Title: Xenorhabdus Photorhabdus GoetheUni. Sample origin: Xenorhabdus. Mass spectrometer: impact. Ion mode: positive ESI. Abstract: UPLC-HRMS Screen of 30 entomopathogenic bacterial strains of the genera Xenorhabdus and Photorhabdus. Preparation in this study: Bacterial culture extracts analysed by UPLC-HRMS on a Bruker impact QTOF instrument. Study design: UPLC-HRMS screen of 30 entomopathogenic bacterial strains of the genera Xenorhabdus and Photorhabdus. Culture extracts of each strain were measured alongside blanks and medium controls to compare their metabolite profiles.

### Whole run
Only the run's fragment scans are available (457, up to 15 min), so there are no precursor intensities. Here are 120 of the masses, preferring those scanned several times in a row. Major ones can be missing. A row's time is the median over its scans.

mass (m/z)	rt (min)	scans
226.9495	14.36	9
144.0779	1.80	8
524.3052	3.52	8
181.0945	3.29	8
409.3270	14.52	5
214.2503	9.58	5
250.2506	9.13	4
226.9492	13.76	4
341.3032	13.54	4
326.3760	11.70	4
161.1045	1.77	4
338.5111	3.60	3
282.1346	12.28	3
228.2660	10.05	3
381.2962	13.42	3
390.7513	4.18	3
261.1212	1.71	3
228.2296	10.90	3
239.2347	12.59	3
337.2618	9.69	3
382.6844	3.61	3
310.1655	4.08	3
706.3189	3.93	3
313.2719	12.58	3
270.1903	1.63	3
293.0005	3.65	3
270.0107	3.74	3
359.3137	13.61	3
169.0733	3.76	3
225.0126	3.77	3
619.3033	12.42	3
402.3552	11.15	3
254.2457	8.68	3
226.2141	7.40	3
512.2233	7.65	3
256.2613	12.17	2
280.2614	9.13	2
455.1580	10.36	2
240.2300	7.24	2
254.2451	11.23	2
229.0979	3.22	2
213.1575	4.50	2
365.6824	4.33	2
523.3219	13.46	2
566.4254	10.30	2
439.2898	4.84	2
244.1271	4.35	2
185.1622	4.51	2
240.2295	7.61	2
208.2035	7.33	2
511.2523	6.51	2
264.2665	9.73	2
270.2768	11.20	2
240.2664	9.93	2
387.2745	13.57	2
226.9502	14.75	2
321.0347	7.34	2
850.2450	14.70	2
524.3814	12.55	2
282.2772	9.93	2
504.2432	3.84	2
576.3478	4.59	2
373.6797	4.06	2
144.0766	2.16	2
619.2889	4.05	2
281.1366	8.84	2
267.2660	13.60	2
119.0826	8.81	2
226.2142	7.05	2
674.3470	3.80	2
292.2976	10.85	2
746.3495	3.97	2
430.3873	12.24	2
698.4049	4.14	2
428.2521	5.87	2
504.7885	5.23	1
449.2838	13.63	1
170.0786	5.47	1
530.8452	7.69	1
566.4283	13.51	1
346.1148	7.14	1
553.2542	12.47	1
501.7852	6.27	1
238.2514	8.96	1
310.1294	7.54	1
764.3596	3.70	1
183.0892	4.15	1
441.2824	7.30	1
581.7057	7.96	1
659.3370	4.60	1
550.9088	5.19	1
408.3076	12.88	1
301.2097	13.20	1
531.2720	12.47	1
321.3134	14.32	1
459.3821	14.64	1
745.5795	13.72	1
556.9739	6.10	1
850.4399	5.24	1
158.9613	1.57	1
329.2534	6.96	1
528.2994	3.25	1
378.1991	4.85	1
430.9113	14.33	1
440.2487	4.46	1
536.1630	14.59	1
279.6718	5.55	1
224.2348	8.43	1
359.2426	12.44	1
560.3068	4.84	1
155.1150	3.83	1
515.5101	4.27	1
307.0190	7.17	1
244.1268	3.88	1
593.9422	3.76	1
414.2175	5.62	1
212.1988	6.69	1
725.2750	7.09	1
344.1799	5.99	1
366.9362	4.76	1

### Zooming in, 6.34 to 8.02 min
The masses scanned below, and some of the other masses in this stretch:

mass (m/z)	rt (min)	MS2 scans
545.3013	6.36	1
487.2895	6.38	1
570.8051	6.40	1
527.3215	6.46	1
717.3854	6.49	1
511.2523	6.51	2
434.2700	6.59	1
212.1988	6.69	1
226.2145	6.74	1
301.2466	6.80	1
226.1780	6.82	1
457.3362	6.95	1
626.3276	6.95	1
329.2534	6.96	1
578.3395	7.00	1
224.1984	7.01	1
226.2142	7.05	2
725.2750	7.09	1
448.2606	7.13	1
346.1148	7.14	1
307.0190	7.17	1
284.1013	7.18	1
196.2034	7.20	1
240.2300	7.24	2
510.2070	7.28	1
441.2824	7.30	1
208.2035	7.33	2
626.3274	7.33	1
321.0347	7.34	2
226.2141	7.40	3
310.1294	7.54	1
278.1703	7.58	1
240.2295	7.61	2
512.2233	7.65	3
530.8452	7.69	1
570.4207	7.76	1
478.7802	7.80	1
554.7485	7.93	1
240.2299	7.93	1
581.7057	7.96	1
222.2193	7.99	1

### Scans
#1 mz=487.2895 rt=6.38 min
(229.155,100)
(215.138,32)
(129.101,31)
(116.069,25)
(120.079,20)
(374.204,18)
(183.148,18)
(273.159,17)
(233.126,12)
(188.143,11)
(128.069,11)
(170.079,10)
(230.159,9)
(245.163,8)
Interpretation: C26H39N4O5+; most likely C26H38N4O5 as [M+H]+. No structure assigned. This scan alone may not settle the call. Confidence 0.72.
Assigned peaks: 273.159: C16H21N2O2+ | 245.163: C15H21N2O+ | 233.126: C13H17N2O2+ | 215.138: C10H19N2O3+ | 188.143: C13H18N+ | 183.148: C10H19N2O+ | 170.079: C8H12NO3+ | 129.101: C6H13N2O+ | 128.069: C6H10NO2+ | 120.079: C8H10N+ | 116.069: C5H10NO2+

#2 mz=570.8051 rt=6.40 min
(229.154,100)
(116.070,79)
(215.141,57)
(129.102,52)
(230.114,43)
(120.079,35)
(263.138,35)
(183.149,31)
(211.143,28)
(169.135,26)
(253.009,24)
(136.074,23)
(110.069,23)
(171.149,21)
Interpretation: By mass alone: 116.070 C5H10NO2+.

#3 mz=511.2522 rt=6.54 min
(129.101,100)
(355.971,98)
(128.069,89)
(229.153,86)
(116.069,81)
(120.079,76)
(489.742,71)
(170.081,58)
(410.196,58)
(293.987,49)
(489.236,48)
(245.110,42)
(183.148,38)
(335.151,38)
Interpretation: C27H35N4O6+; most likely C27H34N4O6 as [M+H]+. No structure assigned. This scan alone may not settle the call. Confidence 0.89.
Assigned peaks: 410.196: C24H28NO5+ | 335.151: C24H19N2+ | 245.110: C10H17N2O5+ | 229.153: C11H21N2O3+ | 183.148: C10H19N2O+ | 129.101: C6H13N2O+ | 128.069: C6H10NO2+ | 120.079: C8H10N+ | 116.069: C5H10NO2+

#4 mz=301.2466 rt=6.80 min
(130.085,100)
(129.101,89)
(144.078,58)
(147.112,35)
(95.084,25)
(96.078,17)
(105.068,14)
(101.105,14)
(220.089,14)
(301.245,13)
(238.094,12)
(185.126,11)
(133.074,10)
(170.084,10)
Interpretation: Ion formula probably C16H33N2O3+. This scan alone may not settle the call. Confidence 0.74.
Assigned peaks: 301.245: precursor | 185.126: C9H17N2O2+ | 147.112: C6H15N2O2+ | 144.078: C10H10N+ | 133.074: C8H9N2+ | 130.085: C6H12NO2+ | 129.101: C6H13N2O+ | 105.068: C8H9+ | 101.105: C5H13N2+ | 96.078: C6H10N+ | 95.084: C7H11+
Chance of each structure for C16H32N2O3 [M+H]+: 5% C10:0 N-Acyl Lysine, CCCCCCCCCC(=O)NCCCCC(N)C(=O)O | 5% Lys-C10:0, CCCCCCCCCC(=O)NC(CCCCN)C(=O)O | 90% something else

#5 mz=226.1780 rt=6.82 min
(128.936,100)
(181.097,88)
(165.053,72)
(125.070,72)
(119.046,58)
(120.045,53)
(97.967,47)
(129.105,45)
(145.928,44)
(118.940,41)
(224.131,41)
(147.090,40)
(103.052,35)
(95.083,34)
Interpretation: Ion formula probably C13H24NO2+. This scan alone may not settle the call. Some main peaks are unassigned, so the spectrum may be mixed.

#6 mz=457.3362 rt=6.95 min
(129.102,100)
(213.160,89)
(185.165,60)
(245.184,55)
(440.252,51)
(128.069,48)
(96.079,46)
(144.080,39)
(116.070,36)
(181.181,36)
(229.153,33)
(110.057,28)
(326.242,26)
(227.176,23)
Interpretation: C23H45N4O5+; most likely C23H44N4O5 as [M+H]+. No structure assigned. This scan alone may not settle the call. Confidence 0.90.
Assigned peaks: 245.184: C12H25N2O3+ | 229.153: C11H21N2O3+ | 144.080: C10H10N+ | 129.102: C6H13N2O+ | 128.069: C6H10NO2+ | 116.070: C5H10NO2+ | 96.079: C6H10N+

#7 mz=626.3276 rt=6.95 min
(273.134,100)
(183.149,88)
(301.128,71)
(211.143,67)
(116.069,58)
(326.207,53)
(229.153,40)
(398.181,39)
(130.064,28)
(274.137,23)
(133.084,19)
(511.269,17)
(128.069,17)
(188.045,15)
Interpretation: C31H44N7O7+; most likely C31H43N7O7 as [M+H]+. No structure assigned. Confidence 0.80.
Assigned peaks: 398.181: C20H24N5O4+ | 229.153: C11H21N2O3+ | 211.143: C11H19N2O2+ | 183.149: C10H19N2O+ | 130.064: C9H8N+ | 128.069: C6H10NO2+ | 116.069: C5H10NO2+

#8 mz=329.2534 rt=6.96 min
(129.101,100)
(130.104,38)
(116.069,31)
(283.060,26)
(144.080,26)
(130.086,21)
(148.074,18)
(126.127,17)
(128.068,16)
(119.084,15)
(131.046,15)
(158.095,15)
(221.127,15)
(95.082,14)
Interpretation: C16H33N4O3+; most likely C16H32N4O3 as [M+H]+. No structure assigned. Confidence 0.88. Class: Carboxylic acids and derivatives. This scan alone may not settle the call.
Assigned peaks: 158.095: C11H12N+ | 148.074: C9H10NO+ | 144.080: C10H10N+ | 130.086: C6H12NO2+ | 129.101: C6H13N2O+ | 126.127: C8H16N+ | 119.084: C9H11+ | 116.069: C5H10NO2+
Chance of each structure for C16H32N4O3 [M+H]+: 16% C10:0 N-Acyl Arginine, CCCCCCCCCC(=O)NC(CCCNC(=N)N)C(=O)O (in silico) | 84% something else

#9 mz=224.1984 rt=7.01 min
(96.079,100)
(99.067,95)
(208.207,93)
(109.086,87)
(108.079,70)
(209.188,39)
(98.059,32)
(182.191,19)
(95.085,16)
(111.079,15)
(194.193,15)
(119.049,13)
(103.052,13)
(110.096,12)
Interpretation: By mass alone: 110.096 C7H12N+.

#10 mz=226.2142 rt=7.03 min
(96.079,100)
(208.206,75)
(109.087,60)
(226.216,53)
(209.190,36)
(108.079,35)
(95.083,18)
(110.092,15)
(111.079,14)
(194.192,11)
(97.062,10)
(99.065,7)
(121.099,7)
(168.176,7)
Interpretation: Ion formula probably C14H28NO+. Confidence 0.78.
Assigned peaks: 226.216: precursor | 209.190: C14H25O+ | 208.206: C14H26N+ | 121.099: C9H13+ | 111.079: C7H11O+ | 108.079: C7H10N+ | 97.062: C6H9O+ | 96.079: C6H10N+ | 95.083: C7H11+

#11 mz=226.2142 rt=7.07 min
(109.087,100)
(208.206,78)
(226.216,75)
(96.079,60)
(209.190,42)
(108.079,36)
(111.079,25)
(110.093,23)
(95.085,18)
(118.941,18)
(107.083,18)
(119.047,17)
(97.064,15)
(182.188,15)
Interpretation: Ion formula probably C14H28NO+. Confidence 0.78.
Assigned peaks: 226.216: precursor | 209.190: C14H25O+ | 208.206: C14H26N+ | 182.188: C12H24N+ | 111.079: C7H11O+ | 108.079: C7H10N+ | 107.083: C8H11+ | 97.064: C6H9O+ | 96.079: C6H10N+ | 95.085: C7H11+

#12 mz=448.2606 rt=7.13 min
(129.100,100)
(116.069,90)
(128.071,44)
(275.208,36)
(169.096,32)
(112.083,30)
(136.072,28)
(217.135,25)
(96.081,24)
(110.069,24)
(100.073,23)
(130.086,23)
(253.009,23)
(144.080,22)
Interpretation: By mass alone: 144.080 C10H10N+, 128.071 C6H10NO2+, 116.069 C5H10NO2+, 96.081 C6H10N+. Tentative formulas, best first: C24H38N3O3S+ 0.16.

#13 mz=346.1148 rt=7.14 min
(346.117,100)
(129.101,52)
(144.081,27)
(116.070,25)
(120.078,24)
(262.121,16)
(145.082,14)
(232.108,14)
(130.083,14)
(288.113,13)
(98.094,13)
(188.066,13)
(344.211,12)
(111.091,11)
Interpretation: By mass alone: 116.070 C5H10NO2+, 98.094 C6H12N+.

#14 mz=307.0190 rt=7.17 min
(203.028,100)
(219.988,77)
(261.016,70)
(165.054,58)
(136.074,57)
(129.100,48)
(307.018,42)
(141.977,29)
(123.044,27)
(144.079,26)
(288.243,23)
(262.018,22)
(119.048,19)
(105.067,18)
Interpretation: The ion is C13H11N2O3S2+. This scan alone may not settle the call.

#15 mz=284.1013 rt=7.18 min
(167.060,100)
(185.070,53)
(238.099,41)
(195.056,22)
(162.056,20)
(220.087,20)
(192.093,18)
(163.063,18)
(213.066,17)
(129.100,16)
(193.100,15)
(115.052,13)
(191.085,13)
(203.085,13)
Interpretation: C15H14N3O3+; most likely C15H13N3O3 as [M+H]+. No structure assigned. Confidence 0.75.
Assigned peaks: 220.087: C14H10N3+ | 213.066: C12H9N2O2+ | 185.070: C11H9N2O+ | 167.060: C11H7N2+ | 115.052: C9H7+
Chance of each structure for C15H13N3O3 [M+H]+: 39% 2-(9H-pyrido[3,4-b]indole-3-carbonylamino)propanoic acid, CC(NC(=O)c1cc2c(cn1)[nH]c1ccccc12)C(=O)O | 9% methyl 2-(9H-pyrido[3,4-b]indole-3-carbonylamino)acetate, COC(=O)CNC(=O)c1cc2c(cn1)[nH]c1ccccc12 | 52% something else

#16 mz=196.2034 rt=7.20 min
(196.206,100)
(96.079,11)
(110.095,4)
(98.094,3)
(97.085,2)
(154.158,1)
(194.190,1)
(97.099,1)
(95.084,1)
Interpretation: Ion formula probably C13H26N+. Confidence 0.66.
Assigned peaks: 196.206: precursor | 154.158: C10H20N+ | 110.095: C7H12N+ | 98.094: C6H12N+ | 97.099: C7H13+ | 96.079: C6H10N+ | 95.084: C7H11+
Chance of each structure for C13H25N [M+H]+: 11% CCCCCCCCC1=NCCCC1 (in silico) | 9% 5-nonyl-3,4-dihydro-2H-pyrrole, CCCCCCCCCC1=NCCC1 | 80% something else

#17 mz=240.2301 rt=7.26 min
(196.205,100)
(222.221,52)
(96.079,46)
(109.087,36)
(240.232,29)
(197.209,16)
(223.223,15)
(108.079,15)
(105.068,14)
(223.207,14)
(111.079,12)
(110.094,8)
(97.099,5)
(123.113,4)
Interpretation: Ion formula probably C15H30NO+. Confidence 0.83.
Assigned peaks: 240.232: precursor | 222.221: C15H28N+ | 196.205: C13H26N+ | 111.079: C7H11O+ | 110.094: C7H12N+ | 108.079: C7H10N+ | 105.068: C8H9+ | 97.099: C7H13+ | 96.079: C6H10N+

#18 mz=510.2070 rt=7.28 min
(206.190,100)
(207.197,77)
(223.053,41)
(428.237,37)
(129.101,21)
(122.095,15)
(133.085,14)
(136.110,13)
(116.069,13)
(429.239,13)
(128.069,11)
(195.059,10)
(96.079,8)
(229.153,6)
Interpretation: By mass alone: 116.069 C5H10NO2+. Tentative formulas, best first: C24H36N3O5S2+ 0.13.

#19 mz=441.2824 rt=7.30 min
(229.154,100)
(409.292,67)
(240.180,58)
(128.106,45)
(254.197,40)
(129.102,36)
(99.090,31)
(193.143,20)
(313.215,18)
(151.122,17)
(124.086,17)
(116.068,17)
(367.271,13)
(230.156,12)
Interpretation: By mass alone: 116.068 C5H10NO2+, 99.090 C5H11N2+.

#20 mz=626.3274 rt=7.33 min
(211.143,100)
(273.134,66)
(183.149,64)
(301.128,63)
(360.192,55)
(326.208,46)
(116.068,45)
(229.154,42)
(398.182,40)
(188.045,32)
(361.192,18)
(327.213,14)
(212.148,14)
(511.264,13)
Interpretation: C31H44N7O7+; most likely C31H43N7O7 as [M+H]+. No structure assigned. Confidence 0.70.
Assigned peaks: 398.182: C20H24N5O4+ | 211.143: C11H19N2O2+ | 188.045: C9H6N3O2+ | 183.149: C10H19N2O+

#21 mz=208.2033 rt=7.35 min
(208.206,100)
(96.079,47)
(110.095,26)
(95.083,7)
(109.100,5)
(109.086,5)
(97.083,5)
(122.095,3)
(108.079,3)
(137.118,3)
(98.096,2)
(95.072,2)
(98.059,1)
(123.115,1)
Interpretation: C14H26N+; most likely C14H25N as [M+H]+. No structure assigned. This scan alone may not settle the call. Confidence 0.72.
Assigned peaks: 208.206: precursor | 122.095: C8H12N+ | 110.095: C7H12N+ | 109.100: C8H13+ | 108.079: C7H10N+ | 98.096: C6H12N+ | 96.079: C6H10N+ | 95.083: C7H11+
Chance of each structure for C14H25N [M+H]+: 31% Koreenceine A, CCCCCCCC=CC1=NCCCC1 | 69% something else

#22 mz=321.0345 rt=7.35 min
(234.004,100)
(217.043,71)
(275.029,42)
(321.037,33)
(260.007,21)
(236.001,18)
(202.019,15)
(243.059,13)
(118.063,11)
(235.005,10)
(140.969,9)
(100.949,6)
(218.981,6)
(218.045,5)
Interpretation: C14H13N2O3S2+; most likely C14H12N2O3S2 as [M+H]+. No structure assigned. Confidence 0.79.
Assigned peaks: 321.037: precursor | 275.029: C13H11N2OS2+ | 243.059: C13H11N2OS+ | 234.004: C11H8NOS2+ | 118.063: C8H8N+ | 100.949: C3HS2+
Chance of each structure for C14H12N2O3S2 [M+H]+: 13% COc1ccccc1-c1nc(C2=NC(C(=O)O)CS2)cs1 (in silico) | 87% something else

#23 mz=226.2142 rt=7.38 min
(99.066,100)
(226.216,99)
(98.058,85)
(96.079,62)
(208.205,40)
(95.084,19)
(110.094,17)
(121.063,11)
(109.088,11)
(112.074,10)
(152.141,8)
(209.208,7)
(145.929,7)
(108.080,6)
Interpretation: The ion is best explained as C14H28NO+.
Assigned peaks: 226.216: precursor | 208.205: C14H26N+ | 152.141: C10H18N+ | 112.074: C6H10NO+ | 110.094: C7H12N+ | 108.080: C7H10N+ | 98.058: C5H8NO+ | 96.079: C6H10N+ | 95.084: C7H11+

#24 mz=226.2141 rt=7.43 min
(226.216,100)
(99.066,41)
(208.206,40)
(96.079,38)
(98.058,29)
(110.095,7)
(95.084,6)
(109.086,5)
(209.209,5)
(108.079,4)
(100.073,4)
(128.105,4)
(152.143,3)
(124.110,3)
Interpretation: Formula only (level 4): ion C14H28NO+; adduct uncertain.
Assigned peaks: 226.216: precursor | 208.206: C14H26N+ | 152.143: C10H18N+ | 128.105: C7H14NO+ | 124.110: C8H14N+ | 110.095: C7H12N+ | 108.079: C7H10N+ | 100.073: C5H10NO+ | 98.058: C5H8NO+ | 96.079: C6H10N+ | 95.084: C7H11+

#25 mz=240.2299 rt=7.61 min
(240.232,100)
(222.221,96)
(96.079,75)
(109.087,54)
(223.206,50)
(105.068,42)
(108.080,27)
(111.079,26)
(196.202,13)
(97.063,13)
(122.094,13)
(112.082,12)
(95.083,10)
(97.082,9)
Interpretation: The ion is C15H30NO+. Confidence 0.95.
Assigned peaks: 240.232: precursor | 222.221: C15H28N+ | 196.202: C13H26N+ | 122.094: C8H12N+ | 111.079: C7H11O+ | 108.080: C7H10N+ | 105.068: C8H9+ | 97.063: C6H9O+ | 96.079: C6H10N+ | 95.083: C7H11+

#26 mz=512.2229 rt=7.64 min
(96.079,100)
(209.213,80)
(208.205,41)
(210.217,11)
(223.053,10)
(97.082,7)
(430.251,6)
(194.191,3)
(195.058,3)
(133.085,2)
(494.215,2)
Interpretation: Tentative formulas, best first: C24H38N3O5S2+ 0.09.

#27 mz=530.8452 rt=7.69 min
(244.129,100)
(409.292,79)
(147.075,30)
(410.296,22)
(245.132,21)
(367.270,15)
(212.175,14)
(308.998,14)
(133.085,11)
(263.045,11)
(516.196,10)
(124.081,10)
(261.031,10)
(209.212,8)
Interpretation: No annotation.

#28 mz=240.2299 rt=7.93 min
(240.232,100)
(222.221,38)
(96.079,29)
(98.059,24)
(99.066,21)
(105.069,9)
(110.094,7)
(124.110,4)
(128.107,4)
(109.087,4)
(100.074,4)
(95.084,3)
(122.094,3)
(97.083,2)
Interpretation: Formula only (level 4): ion C15H30NO+; adduct uncertain.
Assigned peaks: 240.232: precursor | 222.221: C15H28N+ | 128.107: C7H14NO+ | 124.110: C8H14N+ | 122.094: C8H12N+ | 110.094: C7H12N+ | 105.069: C8H9+ | 100.074: C5H10NO+ | 98.059: C5H8NO+ | 96.079: C6H10N+ | 95.084: C7H11+

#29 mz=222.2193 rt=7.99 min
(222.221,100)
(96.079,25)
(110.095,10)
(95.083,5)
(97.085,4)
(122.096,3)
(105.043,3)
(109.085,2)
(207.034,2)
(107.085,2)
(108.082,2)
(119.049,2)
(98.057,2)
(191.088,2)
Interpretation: C15H28N+; most likely C15H27N as [M+H]+. No structure assigned. This scan alone may not settle the call. Confidence 0.74.
Assigned peaks: 222.221: precursor | 122.096: C8H12N+ | 110.095: C7H12N+ | 107.085: C8H11+ | 96.079: C6H10N+ | 95.083: C7H11+
Chance of each structure for C15H27N [M+H]+: 11% CCCCCCCCC=CC1=NCCCC1 (in silico) | 89% something else

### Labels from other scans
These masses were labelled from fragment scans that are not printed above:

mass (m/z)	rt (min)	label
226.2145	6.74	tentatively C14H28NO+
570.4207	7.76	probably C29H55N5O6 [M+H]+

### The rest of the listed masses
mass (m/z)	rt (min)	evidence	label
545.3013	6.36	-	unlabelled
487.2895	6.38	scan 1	probably C26H38N4O5 [M+H]+
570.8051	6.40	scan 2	unlabelled
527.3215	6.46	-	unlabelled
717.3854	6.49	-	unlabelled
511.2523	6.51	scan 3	probably C27H34N4O6 [M+H]+
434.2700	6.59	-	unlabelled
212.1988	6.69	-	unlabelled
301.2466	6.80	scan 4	tentatively C16H33N2O3+
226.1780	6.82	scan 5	tentatively C13H24NO2+ (the spectrum may be mixed)
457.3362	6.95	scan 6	probably C23H44N4O5 [M+H]+
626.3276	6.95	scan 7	probably C31H43N7O7 [M+H]+
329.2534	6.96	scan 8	probably C16H32N4O3 [M+H]+
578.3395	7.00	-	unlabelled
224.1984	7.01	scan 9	unlabelled
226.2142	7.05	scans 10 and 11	tentatively C14H28NO+
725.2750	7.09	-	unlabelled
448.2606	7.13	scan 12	unlabelled
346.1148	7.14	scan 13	unlabelled
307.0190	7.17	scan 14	probably C13H11N2O3S2+
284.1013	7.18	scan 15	probably C15H13N3O3 [M+H]+
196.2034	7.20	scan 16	tentatively C13H26N+
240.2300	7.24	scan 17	tentatively C15H30NO+
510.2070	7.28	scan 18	unlabelled
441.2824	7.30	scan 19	unlabelled
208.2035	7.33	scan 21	probably C14H25N [M+H]+
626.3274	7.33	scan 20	probably C31H43N7O7 [M+H]+
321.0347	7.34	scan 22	probably C14H12N2O3S2 [M+H]+
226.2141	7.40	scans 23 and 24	C14H28NO+
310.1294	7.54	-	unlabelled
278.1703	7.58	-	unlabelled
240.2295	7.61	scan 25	C15H30NO+
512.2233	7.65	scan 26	unlabelled
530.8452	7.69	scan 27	unlabelled
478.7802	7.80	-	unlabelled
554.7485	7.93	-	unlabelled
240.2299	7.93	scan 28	C15H30NO+
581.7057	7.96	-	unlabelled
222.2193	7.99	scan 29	probably C15H27N [M+H]+